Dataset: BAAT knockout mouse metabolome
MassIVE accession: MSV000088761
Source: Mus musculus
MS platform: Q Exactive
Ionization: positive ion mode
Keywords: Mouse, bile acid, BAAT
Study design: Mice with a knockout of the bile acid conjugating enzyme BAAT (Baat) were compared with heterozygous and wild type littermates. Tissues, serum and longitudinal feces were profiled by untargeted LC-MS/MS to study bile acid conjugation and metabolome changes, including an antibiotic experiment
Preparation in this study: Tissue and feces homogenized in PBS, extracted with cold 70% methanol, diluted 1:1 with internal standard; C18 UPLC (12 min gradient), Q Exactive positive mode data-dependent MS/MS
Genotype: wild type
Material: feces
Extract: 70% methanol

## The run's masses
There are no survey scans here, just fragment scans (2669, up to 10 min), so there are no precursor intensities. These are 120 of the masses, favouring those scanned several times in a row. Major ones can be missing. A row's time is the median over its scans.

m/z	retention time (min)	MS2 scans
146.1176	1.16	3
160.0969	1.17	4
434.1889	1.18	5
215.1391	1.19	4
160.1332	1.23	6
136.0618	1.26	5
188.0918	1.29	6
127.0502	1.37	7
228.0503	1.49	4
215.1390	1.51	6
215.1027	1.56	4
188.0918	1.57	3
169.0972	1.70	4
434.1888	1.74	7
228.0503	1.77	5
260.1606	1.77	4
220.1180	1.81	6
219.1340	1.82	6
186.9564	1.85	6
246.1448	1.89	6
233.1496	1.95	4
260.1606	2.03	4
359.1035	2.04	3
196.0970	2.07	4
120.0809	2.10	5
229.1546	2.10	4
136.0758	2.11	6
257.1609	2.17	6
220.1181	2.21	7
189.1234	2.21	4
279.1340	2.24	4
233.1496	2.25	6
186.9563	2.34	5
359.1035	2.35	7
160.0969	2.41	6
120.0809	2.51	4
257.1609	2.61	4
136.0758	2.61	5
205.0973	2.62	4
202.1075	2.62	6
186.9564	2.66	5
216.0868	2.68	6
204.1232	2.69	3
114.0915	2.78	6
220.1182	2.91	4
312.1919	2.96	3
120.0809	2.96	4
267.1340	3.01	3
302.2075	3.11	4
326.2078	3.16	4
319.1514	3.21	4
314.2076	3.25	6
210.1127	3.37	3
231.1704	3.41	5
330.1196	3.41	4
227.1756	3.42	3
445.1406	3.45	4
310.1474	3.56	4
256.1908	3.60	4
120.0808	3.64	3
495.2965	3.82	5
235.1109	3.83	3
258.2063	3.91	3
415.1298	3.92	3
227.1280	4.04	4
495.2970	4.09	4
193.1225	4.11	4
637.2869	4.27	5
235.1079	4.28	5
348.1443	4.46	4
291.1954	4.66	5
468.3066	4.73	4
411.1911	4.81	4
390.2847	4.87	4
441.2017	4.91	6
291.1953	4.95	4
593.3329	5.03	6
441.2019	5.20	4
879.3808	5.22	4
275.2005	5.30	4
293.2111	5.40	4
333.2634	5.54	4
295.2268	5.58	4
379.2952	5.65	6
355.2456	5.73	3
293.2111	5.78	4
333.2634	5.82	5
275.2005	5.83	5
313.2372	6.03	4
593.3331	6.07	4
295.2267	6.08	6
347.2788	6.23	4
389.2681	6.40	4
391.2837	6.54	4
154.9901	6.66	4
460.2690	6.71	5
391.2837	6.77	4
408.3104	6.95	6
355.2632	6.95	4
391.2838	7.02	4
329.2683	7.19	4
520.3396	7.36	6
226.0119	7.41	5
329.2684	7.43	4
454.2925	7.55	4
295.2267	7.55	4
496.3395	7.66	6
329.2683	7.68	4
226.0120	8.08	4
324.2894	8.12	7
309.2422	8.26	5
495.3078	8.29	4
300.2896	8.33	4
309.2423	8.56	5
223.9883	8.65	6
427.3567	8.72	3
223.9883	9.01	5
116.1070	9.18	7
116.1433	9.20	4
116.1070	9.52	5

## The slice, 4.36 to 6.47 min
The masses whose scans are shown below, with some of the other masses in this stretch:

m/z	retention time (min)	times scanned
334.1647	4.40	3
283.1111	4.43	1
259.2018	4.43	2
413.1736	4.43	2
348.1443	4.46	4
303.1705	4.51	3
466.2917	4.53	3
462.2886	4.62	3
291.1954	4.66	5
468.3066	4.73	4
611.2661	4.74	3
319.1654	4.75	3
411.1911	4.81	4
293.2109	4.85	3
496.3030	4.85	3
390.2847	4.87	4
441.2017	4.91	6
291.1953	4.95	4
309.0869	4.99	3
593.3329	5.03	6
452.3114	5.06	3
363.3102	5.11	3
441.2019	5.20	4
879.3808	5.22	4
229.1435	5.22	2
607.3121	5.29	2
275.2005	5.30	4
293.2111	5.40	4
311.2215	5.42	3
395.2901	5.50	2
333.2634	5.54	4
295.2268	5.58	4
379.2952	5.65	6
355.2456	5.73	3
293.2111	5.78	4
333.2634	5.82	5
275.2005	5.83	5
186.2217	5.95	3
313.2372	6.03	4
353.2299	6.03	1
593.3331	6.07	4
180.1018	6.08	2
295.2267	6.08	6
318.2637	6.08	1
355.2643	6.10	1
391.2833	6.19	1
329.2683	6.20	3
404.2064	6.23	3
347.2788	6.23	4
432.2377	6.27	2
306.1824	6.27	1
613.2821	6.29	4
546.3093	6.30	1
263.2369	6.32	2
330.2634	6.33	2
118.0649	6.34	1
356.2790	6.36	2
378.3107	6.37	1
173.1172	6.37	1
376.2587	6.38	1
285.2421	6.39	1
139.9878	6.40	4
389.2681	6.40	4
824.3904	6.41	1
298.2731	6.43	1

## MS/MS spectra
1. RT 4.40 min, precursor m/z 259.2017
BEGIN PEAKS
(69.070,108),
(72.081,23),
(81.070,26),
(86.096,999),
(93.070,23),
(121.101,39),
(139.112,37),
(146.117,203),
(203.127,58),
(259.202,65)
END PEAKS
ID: Ion C13H27N2O3+, likely [M+H]+ of C13H26N2O3; structure open. Estimated probability 0.99. Class: Carboxylic acids and derivatives.
Fragment ions:
  69.070 C5H9+ loss of C8H18N2O3
  86.096 C5H12N+ loss of C8H15NO3
  146.117 C7H16NO2+ loss of C6H11NO
  259.202 C13H27N2O3+ precursor

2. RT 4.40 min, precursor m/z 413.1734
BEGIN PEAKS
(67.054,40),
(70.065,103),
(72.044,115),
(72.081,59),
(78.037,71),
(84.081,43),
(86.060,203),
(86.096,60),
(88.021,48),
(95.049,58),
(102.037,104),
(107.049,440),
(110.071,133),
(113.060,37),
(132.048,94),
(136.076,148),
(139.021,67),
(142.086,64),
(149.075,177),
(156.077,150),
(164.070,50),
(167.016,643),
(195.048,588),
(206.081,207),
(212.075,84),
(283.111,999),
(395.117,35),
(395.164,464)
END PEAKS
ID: Ion C19H29N2O6S+, likely [M+H]+ of C19H28N2O6S; structure open. Estimated probability 0.98. Class: Carboxylic acids and derivatives.
Fragment ions:
  67.054 C5H7+
  70.065 C4H8N+
  72.044 C3H6NO+
  72.081 C4H10N+
  78.037 C2H8NS+
  84.081 C5H10N+
  86.060 C4H8NO+
  86.096 C5H12N+
  88.021 C3H6NS+
  95.049 C6H7O+
  102.037 C4H8NS+
  107.049 C7H7O+
  132.048 C5H10NOS+
  136.076 C8H10NO+
  139.021 C7H7OS+
  142.086 C7H12NO2+
  149.075 C5H13N2OS+
  164.070 C9H10NO2+
  167.016 C8H7O2S+
  195.048 C10H11O2S+
  206.081 C11H12NO3+
  212.075 C10H14NO2S+
  283.111 C13H19N2O3S+ loss of C6H10O3
  395.164 C19H27N2O5S+ loss of H2O
Possible structures for C19H28N2O6S [M+H]+ (probability):
  CC(C)(CO)C(O)C(=O)NCCC(=O)NCCSC(=O)Cc1ccc(O)cc1 (in silico) 0.23
  other 0.77

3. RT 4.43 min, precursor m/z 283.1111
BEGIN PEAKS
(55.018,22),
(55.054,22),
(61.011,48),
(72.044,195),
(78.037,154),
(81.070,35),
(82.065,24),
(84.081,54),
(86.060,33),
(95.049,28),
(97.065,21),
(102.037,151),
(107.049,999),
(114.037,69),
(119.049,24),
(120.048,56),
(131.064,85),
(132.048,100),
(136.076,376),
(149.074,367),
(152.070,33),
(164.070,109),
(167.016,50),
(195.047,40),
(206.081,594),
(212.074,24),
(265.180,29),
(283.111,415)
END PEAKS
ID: Ion C13H19N2O3S+, likely [M+H]+ of C13H18N2O3S; structure open. Estimated probability 0.99.
Fragment ions:
  61.011 C2H5S+
  72.044 C3H6NO+
  78.037 C2H8NS+
  84.081 C5H10N+ loss of C8H9NO3S
  102.037 C4H8NS+ loss of C9H11NO3
  107.049 C7H7O+ loss of C6H12N2O2S
  114.037 C5H8NS+ loss of C8H11NO3
  120.048 C4H10NOS+ loss of C9H9NO2
  131.064 C5H11N2S+ loss of C8H8O3
  132.048 C5H10NOS+ loss of C8H9NO2
  136.076 C8H10NO+ loss of C5H9NO2S
  149.074 C5H13N2OS+ loss of C8H6O2
  164.070 C9H10NO2+ loss of C4H9NOS
  167.016 C8H7O2S+ loss of C5H12N2O
  195.047 C10H11O2S+ loss of C3H8N2O
  206.081 C11H12NO3+ loss of C2H7NS
  283.111 C13H19N2O3S+ precursor
Possible structures for C13H18N2O3S [M+H]+ (probability):
  O=C(CCN=C(O)Cc1ccc(O)cc1)NCCS (in silico) 0.12
  other 0.88

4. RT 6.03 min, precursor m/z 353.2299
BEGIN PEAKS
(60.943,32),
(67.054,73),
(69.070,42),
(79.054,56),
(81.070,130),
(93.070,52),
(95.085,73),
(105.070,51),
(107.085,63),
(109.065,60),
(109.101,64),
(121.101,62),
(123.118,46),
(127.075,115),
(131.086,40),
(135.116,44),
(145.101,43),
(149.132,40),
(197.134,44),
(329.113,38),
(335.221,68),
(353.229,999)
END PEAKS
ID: Tentative composition C18H34NaO5+. This scan alone may not settle the call. Estimated probability 0.68.
Fragment ions:
  67.054 C5H7+
  69.070 C5H9+
  79.054 C6H7+
  81.070 C6H9+
  93.070 C7H9+
  95.085 C7H11+
  105.070 C8H9+
  107.085 C8H11+
  109.065 C7H9O+
  109.101 C8H13+
  121.101 C9H13+
  123.118 C9H15+
  127.075 C7H11O2+
  131.086 C10H11+
  135.116 C10H15+
  145.101 C11H13+
  149.132 C11H17+
  353.229 C18H34NaO5+ precursor

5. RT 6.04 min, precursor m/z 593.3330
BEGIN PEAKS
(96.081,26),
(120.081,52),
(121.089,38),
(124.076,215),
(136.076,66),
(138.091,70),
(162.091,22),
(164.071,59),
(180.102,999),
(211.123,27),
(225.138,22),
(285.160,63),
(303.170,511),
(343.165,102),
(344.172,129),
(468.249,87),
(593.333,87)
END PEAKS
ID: Likely Urobilinogen, CCC1=C(C)C(Cc2[nH]c(Cc3[nH]c(CC4NC(=O)C(C)=C4CC)c(C)c3CCC(=O)O)c(CCC(=O)O)c2C)NC1=O (C33H44N4O6, [M+H]+). Estimated probability 0.71. Class: Tetrapyrroles and derivatives.
Fragment ions:
  120.081 C8H10N+
  124.076 C7H10NO+
  136.076 C8H10NO+
  138.091 C8H12NO+
  164.071 C9H10NO2+
  180.102 C10H14NO2+
  285.160 C17H21N2O2+
  303.170 C17H23N2O3+
  343.165 C19H23N2O4+
  344.172 C19H24N2O4+•
  468.249 C26H34N3O5+ loss of C7H11NO
  593.333 C33H45N4O6+ precursor
Possible structures for C33H44N4O6 [M+H]+ (probability):
  Urobilinogen, CCC1=C(C)C(Cc2[nH]c(Cc3[nH]c(CC4NC(=O)C(C)=C4CC)c(C)c3CCC(=O)O)c(CCC(=O)O)c2C)NC1=O 0.71
  CCC1=C(C)C(Cc2[nH]c(Cc3[nH]c(CC4NC(=O)C(CC)=C4C)c(C)c3CCC(=O)O)c(CCC(=O)O)c2C)NC1=O 0.06
  other 0.23

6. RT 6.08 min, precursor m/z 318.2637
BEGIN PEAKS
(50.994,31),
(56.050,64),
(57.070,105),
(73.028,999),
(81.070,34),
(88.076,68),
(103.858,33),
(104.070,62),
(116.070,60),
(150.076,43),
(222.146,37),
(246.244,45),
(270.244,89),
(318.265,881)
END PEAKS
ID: Tentative composition C17H36NO4+. Estimated probability 0.88.
Fragment ions:
  56.050 C3H6N+
  57.070 C4H9+
  73.028 C3H5O2+
  88.076 C4H10NO+
  104.070 C4H10NO2+
  116.070 C5H10NO2+
  150.076 C5H12NO4+ loss of C12H24
  318.265 C17H36NO4+ precursor

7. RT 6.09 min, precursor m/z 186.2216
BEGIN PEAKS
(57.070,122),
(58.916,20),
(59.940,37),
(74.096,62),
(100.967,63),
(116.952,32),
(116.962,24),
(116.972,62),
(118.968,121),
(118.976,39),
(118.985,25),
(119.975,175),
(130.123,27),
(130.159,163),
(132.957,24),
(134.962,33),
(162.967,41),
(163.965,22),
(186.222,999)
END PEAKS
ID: Composition C12H28N+; not identified further.

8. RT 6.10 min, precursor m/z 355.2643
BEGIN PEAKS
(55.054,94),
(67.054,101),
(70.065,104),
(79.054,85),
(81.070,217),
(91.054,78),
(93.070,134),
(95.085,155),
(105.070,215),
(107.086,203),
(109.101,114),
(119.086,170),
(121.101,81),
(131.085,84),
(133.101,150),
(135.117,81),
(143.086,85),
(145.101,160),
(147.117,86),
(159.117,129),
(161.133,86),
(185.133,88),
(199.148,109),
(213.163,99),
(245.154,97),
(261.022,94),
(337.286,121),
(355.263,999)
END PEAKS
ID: Low-mass fragments fit 161.133 C12H17+, 159.117 C12H15+, 147.117 C11H15+, 145.101 C11H13+, 143.086 C11H11+, 135.117 C10H15+, 133.101 C10H13+, 131.085 C10H11+, 121.101 C9H13+, 119.086 C9H11+, 109.101 C8H13+, 107.086 C8H11+, 105.070 C8H9+, 95.085 C7H11+, 93.070 C7H9+, 91.054 C7H7+, 81.070 C6H9+, 79.054 C6H7+, 70.065 C4H8N+, 67.054 C5H7+, 55.054 C4H7+.

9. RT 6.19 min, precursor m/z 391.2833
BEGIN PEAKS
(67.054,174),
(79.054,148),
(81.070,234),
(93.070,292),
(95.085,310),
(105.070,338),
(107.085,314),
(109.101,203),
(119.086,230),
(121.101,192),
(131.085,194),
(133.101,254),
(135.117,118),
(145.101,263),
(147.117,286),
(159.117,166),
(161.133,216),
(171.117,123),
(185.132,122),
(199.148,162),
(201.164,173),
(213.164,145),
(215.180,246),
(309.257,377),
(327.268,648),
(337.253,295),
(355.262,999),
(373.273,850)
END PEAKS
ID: [M+H]+ of C24H38O4; a weak lead is 12-Ketolithocholic acid, CC(CCC(=O)O)C1CCC2C3CCC4CC(O)CCC4(C)C3CC(=O)C12C or something close to it. Estimated probability 0.57.
Fragment ions:
  67.054 C5H7+
  79.054 C6H7+
  81.070 C6H9+
  93.070 C7H9+
  95.085 C7H11+
  105.070 C8H9+
  107.085 C8H11+
  109.101 C8H13+
  119.086 C9H11+
  121.101 C9H13+
  131.085 C10H11+
  133.101 C10H13+
  135.117 C10H15+
  145.101 C11H13+
  147.117 C11H15+
  159.117 C12H15+
  161.133 C12H17+
  171.117 C13H15+
  185.132 C14H17+
  199.148 C15H19+ loss of C9H20O4
  201.164 C15H21+ loss of C9H18O4
  213.164 C16H21+ loss of C8H18O4
  215.180 C16H23+ loss of C8H16O4
  309.257 C23H33+
  327.268 C23H35O+ loss of CH2O2 + H2O
  337.253 C24H33O+ loss of 3 H2O
  355.262 C24H35O2+ loss of 2 H2O
  373.273 C24H37O3+ loss of H2O
Possible structures for C24H38O4 [M+H]+ (probability):
  12-Ketolithocholic acid, CC(CCC(=O)O)C1CCC2C3CCC4CC(O)CCC4(C)C3CC(=O)C12C 0.08
  7beta-Hydroxy-12-oxo-5beta-cholan-24-oic Acid, CC(CCC(=O)O)C1CCC2C3C(O)CC4CCCCC4(C)C3CC(=O)C12C 0.04
  CC(CC(O)C(=O)O)C1CCC2C3CCC4CCCCC4(C)C3CC(=O)C12C 0.04
  other 0.84

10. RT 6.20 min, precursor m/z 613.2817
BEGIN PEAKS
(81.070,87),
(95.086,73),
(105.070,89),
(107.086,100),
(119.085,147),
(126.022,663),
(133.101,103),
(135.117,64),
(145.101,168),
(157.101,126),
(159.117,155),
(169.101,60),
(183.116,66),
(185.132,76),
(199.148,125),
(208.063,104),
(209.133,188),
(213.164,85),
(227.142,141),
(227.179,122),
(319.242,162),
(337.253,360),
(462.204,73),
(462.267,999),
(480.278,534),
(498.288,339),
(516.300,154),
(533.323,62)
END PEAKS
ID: Composition C26H49N2O10S2+; not identified further. Estimated probability 0.97. Class: Steroids and steroid derivatives.
Fragment ions:
  81.070 C6H9+
  95.086 C7H11+
  105.070 C8H9+
  107.086 C8H11+
  119.085 C9H11+
  126.022 C2H8NO3S+
  133.101 C10H13+
  135.117 C10H15+
  145.101 C11H13+
  157.101 C12H13+
  159.117 C12H15+
  169.101 C13H13+
  183.116 C14H15+
  185.132 C14H17+
  199.148 C15H19+
  209.133 C16H17+
  213.164 C16H21+
  227.142 C16H19O+
  227.179 C17H23+
  516.300 C26H46NO7S+ loss of H3NO3S
  533.323 C26H49N2O7S+ loss of SO3

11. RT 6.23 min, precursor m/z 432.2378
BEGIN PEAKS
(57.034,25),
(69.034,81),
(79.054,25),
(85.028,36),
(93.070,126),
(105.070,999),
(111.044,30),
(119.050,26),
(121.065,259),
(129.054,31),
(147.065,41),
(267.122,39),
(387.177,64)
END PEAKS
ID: Tentative composition C24H34NO6+. Estimated probability 0.85.
Fragment ions:
  69.034 C4H5O+
  93.070 C7H9+
  105.070 C8H9+
  121.065 C8H9O+
  147.065 C6H11O4+

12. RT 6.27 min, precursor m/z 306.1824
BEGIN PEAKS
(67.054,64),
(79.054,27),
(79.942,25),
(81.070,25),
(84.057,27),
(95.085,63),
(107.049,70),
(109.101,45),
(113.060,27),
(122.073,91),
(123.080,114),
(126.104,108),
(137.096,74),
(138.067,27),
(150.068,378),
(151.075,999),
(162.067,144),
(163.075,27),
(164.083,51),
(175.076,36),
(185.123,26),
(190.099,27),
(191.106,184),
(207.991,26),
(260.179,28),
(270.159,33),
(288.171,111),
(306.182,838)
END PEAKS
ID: Losses from the precursor: H2O to 288.171. Low-mass fragments fit 137.096 C9H13O+, 123.080 C8H11O+, 107.049 C7H7O+, 95.085 C7H11+, 67.054 C5H7+. Candidate ion formulas, none certain: C14H29NO4P+, score 0.10.

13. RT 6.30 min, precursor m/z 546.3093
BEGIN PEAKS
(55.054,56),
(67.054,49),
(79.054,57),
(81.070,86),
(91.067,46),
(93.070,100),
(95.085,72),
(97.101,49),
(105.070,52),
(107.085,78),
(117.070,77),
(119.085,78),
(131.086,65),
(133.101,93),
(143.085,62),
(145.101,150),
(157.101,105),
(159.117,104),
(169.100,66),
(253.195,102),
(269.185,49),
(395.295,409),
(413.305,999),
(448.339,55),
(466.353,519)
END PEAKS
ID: Composition C27H48NO8S+; not identified further.

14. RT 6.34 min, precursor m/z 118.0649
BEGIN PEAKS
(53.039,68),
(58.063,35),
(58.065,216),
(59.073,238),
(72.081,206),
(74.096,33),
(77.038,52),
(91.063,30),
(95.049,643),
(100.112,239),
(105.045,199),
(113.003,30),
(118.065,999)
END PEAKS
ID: Composition C8H8N+; not identified further.

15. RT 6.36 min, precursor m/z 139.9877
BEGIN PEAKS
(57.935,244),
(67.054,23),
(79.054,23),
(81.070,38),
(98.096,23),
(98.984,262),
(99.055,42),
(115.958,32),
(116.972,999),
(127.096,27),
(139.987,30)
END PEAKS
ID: Likely inorganic or metal-containing ion. Estimated probability 0.80.

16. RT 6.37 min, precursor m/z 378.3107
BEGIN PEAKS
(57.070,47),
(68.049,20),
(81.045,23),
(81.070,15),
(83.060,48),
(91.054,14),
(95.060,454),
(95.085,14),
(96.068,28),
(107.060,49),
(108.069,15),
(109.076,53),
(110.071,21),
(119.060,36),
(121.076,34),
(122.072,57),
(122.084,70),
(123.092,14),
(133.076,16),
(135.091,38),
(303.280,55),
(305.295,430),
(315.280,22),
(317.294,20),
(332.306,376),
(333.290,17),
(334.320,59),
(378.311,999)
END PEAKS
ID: Composition C22H40N3O2+; not identified further. Estimated probability 0.92. Class: Carboxylic acids and derivatives. This scan alone may not settle the call.
Fragment ions:
  57.070 C4H9+
  68.049 C4H6N+
  81.045 C4H5N2+
  83.060 C4H7N2+
  95.060 C5H7N2+
  107.060 C6H7N2+
  109.076 C6H9N2+
  110.071 C5H8N3+
  119.060 C7H7N2+
  121.076 C7H9N2+
  122.072 C6H8N3+
  122.084 C7H10N2+•
  135.091 C8H11N2+
  303.280 C20H35N2+ loss of C2H5NO2
  305.295 C20H37N2+ loss of C2H3NO2
  315.280 C21H35N2+ loss of CH5NO2
  317.294 C21H37N2+ loss of CH3NO2
  332.306 C21H38N3+ loss of CH2O2
  378.311 C22H40N3O2+ precursor
Possible structures for C22H39N3O2 [M+H]+ (probability):
  CCCCCCC=CCCCCCCCCNC(Cc1cnc[nH]1)C(=O)O (in silico) 0.06
  CCCCCCCCCCCCCCCC1NC(C(=O)O)Cc2[nH]cnc21 (in silico) 0.05
  other 0.89

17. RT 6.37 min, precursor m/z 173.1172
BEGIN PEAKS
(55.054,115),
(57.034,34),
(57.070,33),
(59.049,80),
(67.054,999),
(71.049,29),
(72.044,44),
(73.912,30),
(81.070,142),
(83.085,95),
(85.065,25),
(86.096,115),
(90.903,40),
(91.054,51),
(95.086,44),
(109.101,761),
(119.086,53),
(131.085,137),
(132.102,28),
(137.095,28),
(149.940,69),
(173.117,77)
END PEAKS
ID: Losses from the precursor: CH2O2 + H2O to 109.101. Low-mass fragments fit 109.101 C8H13+, 83.085 C6H11+, 81.070 C6H9+, 67.054 C5H7+, 59.049 C3H7O+, 55.054 C4H7+.

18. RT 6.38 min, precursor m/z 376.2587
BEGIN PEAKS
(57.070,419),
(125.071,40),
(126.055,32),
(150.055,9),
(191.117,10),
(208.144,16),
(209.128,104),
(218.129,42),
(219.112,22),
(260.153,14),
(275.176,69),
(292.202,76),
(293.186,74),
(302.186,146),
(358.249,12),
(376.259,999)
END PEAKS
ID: Likely CC(C)(C)C(=O)Nc1cc(NC(=O)C(C)(C)C)cc(NC(=O)C(C)(C)C)c1 (C21H33N3O3, [M+H]+). Estimated probability 0.75. Class: Benzene and substituted derivatives.
Fragment ions:
  57.070 C4H9+ (*C(C)(C)C)
  125.071 C6H9N2O+
  126.055 C6H8NO2+
  209.128 C11H17N2O2+ loss of C10H17NO
  218.129 C12H16N3O+ loss of C9H18O2
  219.112 C12H15N2O2+ loss of C9H19NO
  275.176 C16H23N2O2+ (*c1cc(NC(=O)C(C)(C)C)cc(NC(=O)C(C)(C)C)c1)
  292.202 C16H26N3O2+ (*Nc1cc(NC(=O)C(C)(C)C)cc(NC(=O)C(C)(C)C)c1)
  293.186 C16H25N2O3+ loss of C5H9N
  302.186 C17H24N3O2+ loss of C4H10O
  376.259 C21H34N3O3+ precursor
Possible structures for C21H33N3O3 [M+H]+ (probability):
  CC(C)(C)C(=O)Nc1cc(NC(=O)C(C)(C)C)cc(NC(=O)C(C)(C)C)c1 0.75
  other 0.25

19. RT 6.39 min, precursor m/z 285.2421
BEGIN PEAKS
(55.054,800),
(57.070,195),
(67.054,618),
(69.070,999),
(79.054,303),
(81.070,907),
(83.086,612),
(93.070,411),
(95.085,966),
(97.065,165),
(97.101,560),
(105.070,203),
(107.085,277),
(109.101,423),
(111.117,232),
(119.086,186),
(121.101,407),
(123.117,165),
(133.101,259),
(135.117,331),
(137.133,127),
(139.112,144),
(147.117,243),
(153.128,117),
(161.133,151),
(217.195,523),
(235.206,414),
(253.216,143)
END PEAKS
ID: Composition C17H33O3+; not identified further. Estimated probability 1.00. Class: Fatty Acyls.
Fragment ions:
  55.054 C4H7+
  57.070 C4H9+
  67.054 C5H7+
  69.070 C5H9+
  79.054 C6H7+
  81.070 C6H9+
  83.086 C6H11+
  93.070 C7H9+
  95.085 C7H11+ loss of C10H22O3
  97.065 C6H9O+ loss of C11H24O2
  97.101 C7H13+ loss of C10H20O3
  105.070 C8H9+
  107.085 C8H11+
  109.101 C8H13+ loss of C9H20O3
  111.117 C8H15+ loss of C9H18O3
  119.086 C9H11+
  121.101 C9H13+
  123.117 C9H15+ loss of C8H18O3
  133.101 C10H13+
  135.117 C10H15+
  137.133 C10H17+ loss of C7H16O3
  139.112 C9H15O+ loss of C8H18O2
  147.117 C11H15+
  153.128 C10H17O+ loss of C7H16O2
  217.195 C16H25+
  235.206 C16H27O+
  253.216 C16H29O2+ loss of CH4O

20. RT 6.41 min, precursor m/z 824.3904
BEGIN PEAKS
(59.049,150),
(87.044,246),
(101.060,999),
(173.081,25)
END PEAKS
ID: Low-mass fragments fit 101.060 C5H9O2+, 87.044 C4H7O2+, 59.049 C3H7O+.

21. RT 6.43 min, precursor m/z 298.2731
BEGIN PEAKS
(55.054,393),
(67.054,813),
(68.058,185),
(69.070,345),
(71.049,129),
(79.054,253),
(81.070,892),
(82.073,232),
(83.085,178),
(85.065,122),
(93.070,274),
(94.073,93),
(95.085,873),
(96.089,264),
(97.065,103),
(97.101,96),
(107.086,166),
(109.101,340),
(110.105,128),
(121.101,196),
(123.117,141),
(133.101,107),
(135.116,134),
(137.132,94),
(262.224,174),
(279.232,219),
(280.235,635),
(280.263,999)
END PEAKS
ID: Composition C18H36NO2+; not identified further. Estimated probability 0.97.
Fragment ions:
  55.054 C4H7+
  67.054 C5H7+
  69.070 C5H9+
  71.049 C4H7O+
  79.054 C6H7+
  81.070 C6H9+
  83.085 C6H11+
  85.065 C5H9O+
  93.070 C7H9+
  95.085 C7H11+
  97.065 C6H9O+
  97.101 C7H13+
  107.086 C8H11+
  109.101 C8H13+ loss of C10H23NO2
  121.101 C9H13+
  123.117 C9H15+ loss of C9H21NO2
  133.101 C10H13+
  135.116 C10H15+
  137.132 C10H17+ loss of C8H19NO2
  280.263 C18H34NO+ loss of H2O

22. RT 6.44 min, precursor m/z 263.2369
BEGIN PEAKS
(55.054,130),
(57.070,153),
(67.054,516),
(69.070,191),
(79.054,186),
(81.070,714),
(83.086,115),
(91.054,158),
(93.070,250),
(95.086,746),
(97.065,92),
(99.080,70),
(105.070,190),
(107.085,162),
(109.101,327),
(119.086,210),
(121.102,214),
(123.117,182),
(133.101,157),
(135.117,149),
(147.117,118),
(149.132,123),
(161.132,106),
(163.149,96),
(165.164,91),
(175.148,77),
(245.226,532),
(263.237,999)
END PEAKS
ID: Composition C18H31O+; not identified further. Estimated probability 1.00.
Fragment ions:
  55.054 C4H7+
  57.070 C4H9+
  67.054 C5H7+ loss of C13H24O
  69.070 C5H9+ loss of C13H22O
  79.054 C6H7+ loss of C12H24O
  81.070 C6H9+ loss of C12H22O
  83.086 C6H11+ loss of C12H20O
  91.054 C7H7+ loss of C11H24O
  93.070 C7H9+ loss of C11H22O
  95.086 C7H11+ loss of C11H20O
  97.065 C6H9O+ loss of C12H22
  99.080 C6H11O+ loss of C12H20
  105.070 C8H9+ loss of C10H22O
  107.085 C8H11+ loss of C10H20O
  109.101 C8H13+ loss of C10H18O
  119.086 C9H11+ loss of C9H20O
  121.102 C9H13+ loss of C9H18O
  123.117 C9H15+ loss of C9H16O
  133.101 C10H13+ loss of C8H18O
  135.117 C10H15+ loss of C8H16O
  147.117 C11H15+ loss of C7H16O
  149.132 C11H17+ loss of C7H14O
  161.132 C12H17+ loss of C6H14O
  163.149 C12H19+ loss of C6H12O
  165.164 C12H21+ loss of C6H10O
  175.148 C13H19+ loss of C5H12O
  245.226 C18H29+ loss of H2O
  263.237 C18H31O+ precursor

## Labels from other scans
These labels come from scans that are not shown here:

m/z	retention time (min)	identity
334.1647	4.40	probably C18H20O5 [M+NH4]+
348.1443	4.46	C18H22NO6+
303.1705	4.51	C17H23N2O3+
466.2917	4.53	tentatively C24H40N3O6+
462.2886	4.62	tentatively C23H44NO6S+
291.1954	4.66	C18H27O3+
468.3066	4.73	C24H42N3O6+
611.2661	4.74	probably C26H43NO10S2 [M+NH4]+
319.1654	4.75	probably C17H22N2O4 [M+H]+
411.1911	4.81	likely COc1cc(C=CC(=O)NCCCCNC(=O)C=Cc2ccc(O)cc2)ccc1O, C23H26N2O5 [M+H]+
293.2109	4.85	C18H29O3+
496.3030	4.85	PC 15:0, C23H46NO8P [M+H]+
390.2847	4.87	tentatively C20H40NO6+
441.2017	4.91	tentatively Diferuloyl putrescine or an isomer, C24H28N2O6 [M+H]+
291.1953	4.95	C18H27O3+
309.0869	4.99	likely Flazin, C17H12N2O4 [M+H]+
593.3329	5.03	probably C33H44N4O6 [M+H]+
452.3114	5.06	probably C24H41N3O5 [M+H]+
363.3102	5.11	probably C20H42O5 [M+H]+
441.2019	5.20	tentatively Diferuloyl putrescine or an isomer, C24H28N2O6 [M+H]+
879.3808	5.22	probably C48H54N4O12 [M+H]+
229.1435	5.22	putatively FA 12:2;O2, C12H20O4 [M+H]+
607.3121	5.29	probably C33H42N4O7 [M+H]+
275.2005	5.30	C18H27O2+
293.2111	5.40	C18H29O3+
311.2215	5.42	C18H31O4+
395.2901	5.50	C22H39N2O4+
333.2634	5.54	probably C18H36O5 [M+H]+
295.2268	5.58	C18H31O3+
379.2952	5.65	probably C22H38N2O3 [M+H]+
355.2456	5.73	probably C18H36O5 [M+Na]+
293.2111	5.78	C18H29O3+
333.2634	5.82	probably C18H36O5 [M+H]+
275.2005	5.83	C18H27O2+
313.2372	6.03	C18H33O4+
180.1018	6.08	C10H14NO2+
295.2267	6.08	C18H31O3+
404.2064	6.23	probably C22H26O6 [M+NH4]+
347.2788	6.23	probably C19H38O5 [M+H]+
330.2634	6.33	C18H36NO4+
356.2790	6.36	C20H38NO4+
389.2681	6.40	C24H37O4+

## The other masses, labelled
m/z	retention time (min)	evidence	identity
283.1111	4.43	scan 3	probably C13H18N2O3S [M+H]+
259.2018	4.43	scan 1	probably C13H26N2O3 [M+H]+
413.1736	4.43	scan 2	probably C19H28N2O6S [M+H]+
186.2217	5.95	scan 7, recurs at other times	probably C12H28N+ (perhaps background, or a peak's tail)
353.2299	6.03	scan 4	tentatively C18H34NaO5+
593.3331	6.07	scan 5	likely Urobilinogen, C33H44N4O6 [M+H]+
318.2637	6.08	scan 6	tentatively C17H36NO4+
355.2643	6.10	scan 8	unknown
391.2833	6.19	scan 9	tentatively 12-Ketolithocholic acid or an isomer, C24H38O4 [M+H]+
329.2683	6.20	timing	probably [M+H-H2O]+ of the molecule that gives 347.2788 (C19H38O5)
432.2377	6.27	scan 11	tentatively C24H34NO6+
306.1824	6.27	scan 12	unknown
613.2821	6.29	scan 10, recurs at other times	C26H49N2O10S2+ (perhaps background, or a peak's tail)
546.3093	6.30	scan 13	probably C27H48NO8S+
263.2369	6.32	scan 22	C18H31O+
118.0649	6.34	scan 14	probably C8H8N+
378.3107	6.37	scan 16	probably C22H40N3O2+
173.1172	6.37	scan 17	unknown
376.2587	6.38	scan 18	likely CC(C)(C)C(=O)Nc1cc(NC(=O)C(C)(C)C)cc(NC(=O)C(C)(C)C)c1, C21H33N3O3 [M+H]+, usually a lab contaminant
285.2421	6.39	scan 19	C17H33O3+
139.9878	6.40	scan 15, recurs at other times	probably an inorganic or metal-containing ion (perhaps background, or a peak's tail)
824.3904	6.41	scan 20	unknown
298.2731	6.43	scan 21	C18H36NO2+

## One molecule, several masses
- At 6.23 min, 2 masses probably come from one molecule, C19H38O5: 347.2788 [M+H]+ and 329.2683 [M+H-H2O]+.